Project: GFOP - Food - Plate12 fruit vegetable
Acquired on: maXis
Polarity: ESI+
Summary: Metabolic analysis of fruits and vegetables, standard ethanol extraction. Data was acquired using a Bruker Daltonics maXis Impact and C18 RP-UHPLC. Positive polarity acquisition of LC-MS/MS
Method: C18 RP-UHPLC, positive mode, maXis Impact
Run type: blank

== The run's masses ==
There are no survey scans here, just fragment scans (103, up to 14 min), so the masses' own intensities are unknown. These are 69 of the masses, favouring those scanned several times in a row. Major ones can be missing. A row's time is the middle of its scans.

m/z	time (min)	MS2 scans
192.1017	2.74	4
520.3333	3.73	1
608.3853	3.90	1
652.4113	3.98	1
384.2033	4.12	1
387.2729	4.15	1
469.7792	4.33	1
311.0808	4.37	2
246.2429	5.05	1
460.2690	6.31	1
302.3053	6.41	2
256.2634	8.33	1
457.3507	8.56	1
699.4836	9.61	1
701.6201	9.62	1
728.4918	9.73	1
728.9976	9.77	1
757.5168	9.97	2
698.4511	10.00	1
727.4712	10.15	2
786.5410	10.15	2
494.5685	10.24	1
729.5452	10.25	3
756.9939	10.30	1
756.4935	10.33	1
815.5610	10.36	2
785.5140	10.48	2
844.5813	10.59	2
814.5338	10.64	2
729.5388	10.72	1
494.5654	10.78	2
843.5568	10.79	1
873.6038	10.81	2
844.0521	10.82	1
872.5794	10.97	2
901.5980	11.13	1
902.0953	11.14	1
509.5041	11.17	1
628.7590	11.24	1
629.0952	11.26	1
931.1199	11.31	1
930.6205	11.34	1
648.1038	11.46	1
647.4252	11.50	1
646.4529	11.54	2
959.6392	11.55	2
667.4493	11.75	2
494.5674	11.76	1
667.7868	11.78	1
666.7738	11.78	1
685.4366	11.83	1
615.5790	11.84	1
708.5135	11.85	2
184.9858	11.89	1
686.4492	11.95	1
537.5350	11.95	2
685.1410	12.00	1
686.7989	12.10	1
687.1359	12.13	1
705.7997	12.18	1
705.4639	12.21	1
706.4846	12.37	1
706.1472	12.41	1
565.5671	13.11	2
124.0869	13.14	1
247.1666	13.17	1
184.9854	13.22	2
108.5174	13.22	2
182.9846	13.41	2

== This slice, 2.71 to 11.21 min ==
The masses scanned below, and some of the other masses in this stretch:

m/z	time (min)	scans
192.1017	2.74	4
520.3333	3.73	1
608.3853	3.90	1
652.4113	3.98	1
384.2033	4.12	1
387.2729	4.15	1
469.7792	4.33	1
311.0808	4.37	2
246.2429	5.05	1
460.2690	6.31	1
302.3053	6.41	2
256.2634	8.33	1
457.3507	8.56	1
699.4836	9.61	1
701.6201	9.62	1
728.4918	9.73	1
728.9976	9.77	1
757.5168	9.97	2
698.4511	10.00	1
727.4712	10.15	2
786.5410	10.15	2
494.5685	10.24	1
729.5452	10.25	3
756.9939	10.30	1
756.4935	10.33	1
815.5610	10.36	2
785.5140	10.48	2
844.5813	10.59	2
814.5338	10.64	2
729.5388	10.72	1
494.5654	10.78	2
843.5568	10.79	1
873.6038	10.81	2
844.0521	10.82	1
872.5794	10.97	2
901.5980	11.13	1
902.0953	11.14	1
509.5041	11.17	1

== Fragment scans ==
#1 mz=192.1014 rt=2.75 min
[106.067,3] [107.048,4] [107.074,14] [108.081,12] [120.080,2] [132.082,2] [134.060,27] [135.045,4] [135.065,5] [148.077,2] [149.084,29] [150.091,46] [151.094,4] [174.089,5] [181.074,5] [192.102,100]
Composition C11H14NO2+; not identified further. Likely class: Pyridines and derivatives.
Peaks: 107.074 = C7H9N+•; 108.081 = C7H10N+; 120.080 = C8H10N+; 132.082 = C9H10N+; 134.060 = C8H8NO+; 149.084 = C9H11NO+•; 150.091 = C9H12NO+; 192.102 = precursor

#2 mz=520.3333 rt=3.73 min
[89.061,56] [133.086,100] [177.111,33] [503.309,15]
Likely undecaethylene glycol, OCCOCCOCCOCCOCCOCCOCCOCCOCCOCCOCCO (C22H46O12, [M+NH4]+). Likely class: Organooxygen compounds.
Peaks: 133.086 = C6H13O3+ from *CCOCCOCCO; 503.309 = C22H47O12+
Ranked candidates for C22H46O12 [M+NH4]+: undecaethylene glycol, OCCOCCOCCOCCOCCOCCOCCOCCOCCOCCOCCO 76%; something else 24%

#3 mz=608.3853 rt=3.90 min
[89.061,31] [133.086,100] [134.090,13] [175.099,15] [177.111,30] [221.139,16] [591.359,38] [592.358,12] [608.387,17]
Tentative: HO-PEG13-OH (C26H54O14, [M+NH4]+), OCCOCCOCCOCCOCCOCCOCCOCCOCCOCCOCCOCCOCCO, or a close isomer.
Peaks: 89.061 = C4H9O2+; 133.086 = C6H13O3+; 177.111 = C8H17O4+; 221.139 = C10H21O5+; 608.387 = precursor

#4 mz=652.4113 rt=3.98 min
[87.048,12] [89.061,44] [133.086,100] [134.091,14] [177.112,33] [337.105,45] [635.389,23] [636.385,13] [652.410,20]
Tentatively HO-PEG14-OH, OCCOCCOCCOCCOCCOCCOCCOCCOCCOCCOCCOCCOCCOCCO (C28H58O15, [M+NH4]+). Likely class: Organooxygen compounds.
Peaks: 89.061 = C4H9O2+; 133.086 = C6H13O3+; 177.112 = C8H17O4+; 652.410 = precursor
Ranked candidates for C28H58O15 [M+NH4]+: HO-PEG14-OH, OCCOCCOCCOCCOCCOCCOCCOCCOCCOCCOCCOCCOCCOCCO 59%; something else 41%

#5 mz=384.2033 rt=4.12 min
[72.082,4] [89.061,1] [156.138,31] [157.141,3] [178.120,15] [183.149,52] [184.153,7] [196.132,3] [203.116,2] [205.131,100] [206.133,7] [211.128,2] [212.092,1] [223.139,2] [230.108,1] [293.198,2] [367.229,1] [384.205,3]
No annotation.

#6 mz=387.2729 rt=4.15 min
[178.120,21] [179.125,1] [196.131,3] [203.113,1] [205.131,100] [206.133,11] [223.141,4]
Composition C20H36N4NaO2+; not identified further.
Peaks: 178.120 = C9H17NNaO+; 205.131 = C10H18N2NaO+

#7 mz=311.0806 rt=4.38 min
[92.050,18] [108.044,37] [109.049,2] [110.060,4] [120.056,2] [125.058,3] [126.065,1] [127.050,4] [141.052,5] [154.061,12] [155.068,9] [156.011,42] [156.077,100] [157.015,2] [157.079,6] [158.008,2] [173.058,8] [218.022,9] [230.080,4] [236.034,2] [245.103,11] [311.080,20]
Likely Sulfadimethoxine, COc1cc(NS(=O)(=O)c2ccc(N)cc2)nc(OC)n1 (C12H14N4O4S, [M+H]+). Likely class: Benzene and substituted derivatives.
Peaks: 92.050 = C6H6N+ from *c1ccc(N)cc1; 108.044 = C6H6NO+; 154.061 = C6H8N3O2+ from *Nc1cc(OC)nc(OC)n1; 156.011 = C6H6NO2S+ from *S(=O)(=O)c1ccc(N)cc1; 156.077 = C6H10N3O2+ from *Nc1cc(OC)nc(OC)n1; 218.022 = C6H8N3O4S+ from *S(=O)(=O)Nc1cc(OC)nc(OC)n1; 245.103 = C12H13N4O2+; 311.080 = precursor
Ranked candidates for C12H14N4O4S [M+H]+: Sulfadimethoxine, COc1cc(NS(=O)(=O)c2ccc(N)cc2)nc(OC)n1 79%; sulphamoprine, COc1cc(OC)nc(NS(=O)(=O)c2ccc(N)cc2)n1 9%; Sulfadoxine, COc1ncnc(NS(=O)(=O)c2ccc(N)cc2)c1OC 5%; something else 7%

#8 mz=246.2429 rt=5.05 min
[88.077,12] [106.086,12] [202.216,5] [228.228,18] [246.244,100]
Composition C14H32NO2+; not identified further. A better scan would help confirm this.

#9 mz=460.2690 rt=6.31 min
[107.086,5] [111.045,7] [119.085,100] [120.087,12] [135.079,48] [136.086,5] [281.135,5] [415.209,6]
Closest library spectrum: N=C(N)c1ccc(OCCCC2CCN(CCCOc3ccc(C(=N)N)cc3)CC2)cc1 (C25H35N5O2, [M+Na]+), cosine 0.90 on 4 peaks; too weak to name it. Small ions: 119.085 C9H11+, 111.045 C6H7O2+.

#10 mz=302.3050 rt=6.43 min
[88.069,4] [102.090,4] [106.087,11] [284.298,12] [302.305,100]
Composition C18H40NO2+; not identified further.

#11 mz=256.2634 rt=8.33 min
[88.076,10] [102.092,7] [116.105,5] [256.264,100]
Likely Palmitamide, CCCCCCCCCCCCCCCC(N)=O or a close isomer (C16H33NO, [M+H]+). Likely class: Fatty Acyls.
Peaks: 88.076 = C4H10NO+; 102.092 = C5H12NO+; 256.264 = precursor

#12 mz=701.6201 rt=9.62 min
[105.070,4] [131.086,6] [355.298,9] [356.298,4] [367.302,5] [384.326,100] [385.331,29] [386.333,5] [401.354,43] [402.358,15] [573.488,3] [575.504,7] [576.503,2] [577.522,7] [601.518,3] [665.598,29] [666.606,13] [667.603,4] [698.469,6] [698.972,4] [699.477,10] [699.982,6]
Best ion formula, uncertain: C44H81N2O4+. Likely class: Fatty Acyls.
Peaks: 131.086 = C10H11+; 355.298 = C25H39O+; 384.326 = C26H42NO+; 401.354 = C26H45N2O+; 575.504 = C37H67O4+; 577.522 = C37H69O4+; 665.598 = C44H77N2O2+; 666.606 = C44H78N2O2+•
Ranked candidates for C44H80N2O4 [M+H]+: CCCCCCC(O)CCCCCCCCCCC(=O)NCc1cccc(CNC(=O)CCCCCCCCCCC(O)CCCCCC)c1 28%; CCCCCCC(O)CCCCCCCCCCC(=O)NCc1ccc(CNC(=O)CCCCCCCCCCC(O)CCCCCC)cc1 17%; CCCCCCCC(O)CCCCCCCCCC(=O)NCc1cccc(CNC(=O)CCCCCCCCCC(O)CCCCCCC)c1 3%; something else 52%

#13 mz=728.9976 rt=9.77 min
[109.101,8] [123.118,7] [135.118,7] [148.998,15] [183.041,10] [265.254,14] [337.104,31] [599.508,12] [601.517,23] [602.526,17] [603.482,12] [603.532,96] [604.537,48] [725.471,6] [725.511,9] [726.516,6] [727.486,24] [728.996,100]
Small ions: 135.118 C10H15+, 109.101 C8H13+.

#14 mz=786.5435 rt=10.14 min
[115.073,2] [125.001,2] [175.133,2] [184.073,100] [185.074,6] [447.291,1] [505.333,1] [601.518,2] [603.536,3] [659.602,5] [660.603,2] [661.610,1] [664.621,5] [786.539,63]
Best ion formula, uncertain: C44H78NNaO7P+. Another ion of the same compound would help confirm this.

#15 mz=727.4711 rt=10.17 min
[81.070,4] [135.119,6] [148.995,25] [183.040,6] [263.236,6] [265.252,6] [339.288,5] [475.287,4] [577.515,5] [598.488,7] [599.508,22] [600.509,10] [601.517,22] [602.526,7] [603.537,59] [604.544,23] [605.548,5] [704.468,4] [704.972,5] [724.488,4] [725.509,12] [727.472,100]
Small ions: 81.070 C6H9+.

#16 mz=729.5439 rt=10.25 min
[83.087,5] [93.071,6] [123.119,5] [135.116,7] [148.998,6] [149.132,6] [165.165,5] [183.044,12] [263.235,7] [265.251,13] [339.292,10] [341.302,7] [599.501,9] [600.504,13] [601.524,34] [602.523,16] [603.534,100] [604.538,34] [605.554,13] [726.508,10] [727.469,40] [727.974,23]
C41H78O8P+; most likely C41H77O8P as [M+H]+. No structure assigned. Likely class: Glycerophospholipids.
Peaks: 83.087 = C6H11+; 93.071 = C7H9+; 149.132 = C11H17+; 183.044 = C12H7O2+; 263.235 = C18H31O+; 265.251 = C18H33O+; 599.501 = C39H67O4+; 603.534 = C39H71O4+; 605.554 = C39H73O4+

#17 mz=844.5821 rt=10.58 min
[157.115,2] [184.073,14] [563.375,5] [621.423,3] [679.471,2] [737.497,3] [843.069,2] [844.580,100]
Precursor ion composition C49H83NO8P+; no structure assigned.
Peaks: 184.073 = C5H15NO4P+; 563.375 = C36H51O5+; 844.580 = precursor

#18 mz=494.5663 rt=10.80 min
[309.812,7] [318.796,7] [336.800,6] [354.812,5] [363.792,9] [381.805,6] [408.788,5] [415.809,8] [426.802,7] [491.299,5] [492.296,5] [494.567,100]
Reads as inorganic or metal-containing ion.

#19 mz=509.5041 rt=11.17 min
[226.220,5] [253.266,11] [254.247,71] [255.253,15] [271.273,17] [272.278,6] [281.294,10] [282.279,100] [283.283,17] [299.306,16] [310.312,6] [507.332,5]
Tentatively N-[2-(tetradecanoylamino)ethyl]hexadecanamide, CCCCCCCCCCCCCCCC(=O)NCCNC(=O)CCCCCCCCCCCCC or a related isomer (C32H64N2O2, [M+H]+). Likely class: Fatty Acyls.
Peaks: 254.247 = C16H32NO+; 271.273 = C16H35N2O+; 281.294 = C18H37N2+; 282.279 = C18H36NO+; 299.306 = C18H39N2O+; 310.312 = C20H40NO+

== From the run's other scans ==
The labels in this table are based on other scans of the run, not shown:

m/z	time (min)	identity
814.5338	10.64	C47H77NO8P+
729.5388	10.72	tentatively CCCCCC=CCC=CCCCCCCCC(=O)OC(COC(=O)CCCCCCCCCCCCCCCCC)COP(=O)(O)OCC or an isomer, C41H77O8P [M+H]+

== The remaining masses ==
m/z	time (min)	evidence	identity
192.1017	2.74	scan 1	C11H14NO2+
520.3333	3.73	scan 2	likely undecaethylene glycol, C22H46O12 [M+NH4]+, usually a lab contaminant
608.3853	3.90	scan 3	tentatively HO-PEG13-OH or an isomer, C26H54O14 [M+NH4]+, usually a lab contaminant
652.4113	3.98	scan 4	tentatively HO-PEG14-OH, C28H58O15 [M+NH4]+, usually a lab contaminant
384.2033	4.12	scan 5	no label
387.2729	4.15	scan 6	C20H36N4NaO2+
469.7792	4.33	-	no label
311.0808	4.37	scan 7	likely Sulfadimethoxine, C12H14N4O4S [M+H]+, often an added standard
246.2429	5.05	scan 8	probably C14H32NO2+
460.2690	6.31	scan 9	no label
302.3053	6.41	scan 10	C18H40NO2+
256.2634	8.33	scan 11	likely Palmitamide or an isomer, C16H33NO [M+H]+, usually a lab contaminant
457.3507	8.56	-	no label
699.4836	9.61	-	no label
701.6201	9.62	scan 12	tentatively C44H81N2O4+
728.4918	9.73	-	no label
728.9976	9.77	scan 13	no label
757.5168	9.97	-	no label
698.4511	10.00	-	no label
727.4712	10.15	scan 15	no label
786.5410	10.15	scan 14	tentatively C44H78NNaO7P+
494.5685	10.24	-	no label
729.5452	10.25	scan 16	probably C41H77O8P [M+H]+
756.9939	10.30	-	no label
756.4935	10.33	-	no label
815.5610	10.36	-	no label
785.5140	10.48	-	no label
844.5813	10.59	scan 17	C49H83NO8P+
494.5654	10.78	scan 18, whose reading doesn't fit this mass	no label
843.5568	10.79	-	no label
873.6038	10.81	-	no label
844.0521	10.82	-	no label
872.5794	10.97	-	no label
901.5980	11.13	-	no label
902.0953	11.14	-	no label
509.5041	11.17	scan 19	tentatively N-[2-(tetradecanoylamino)ethyl]hexadecanamide or an isomer, C32H64N2O2 [M+H]+, usually a lab contaminant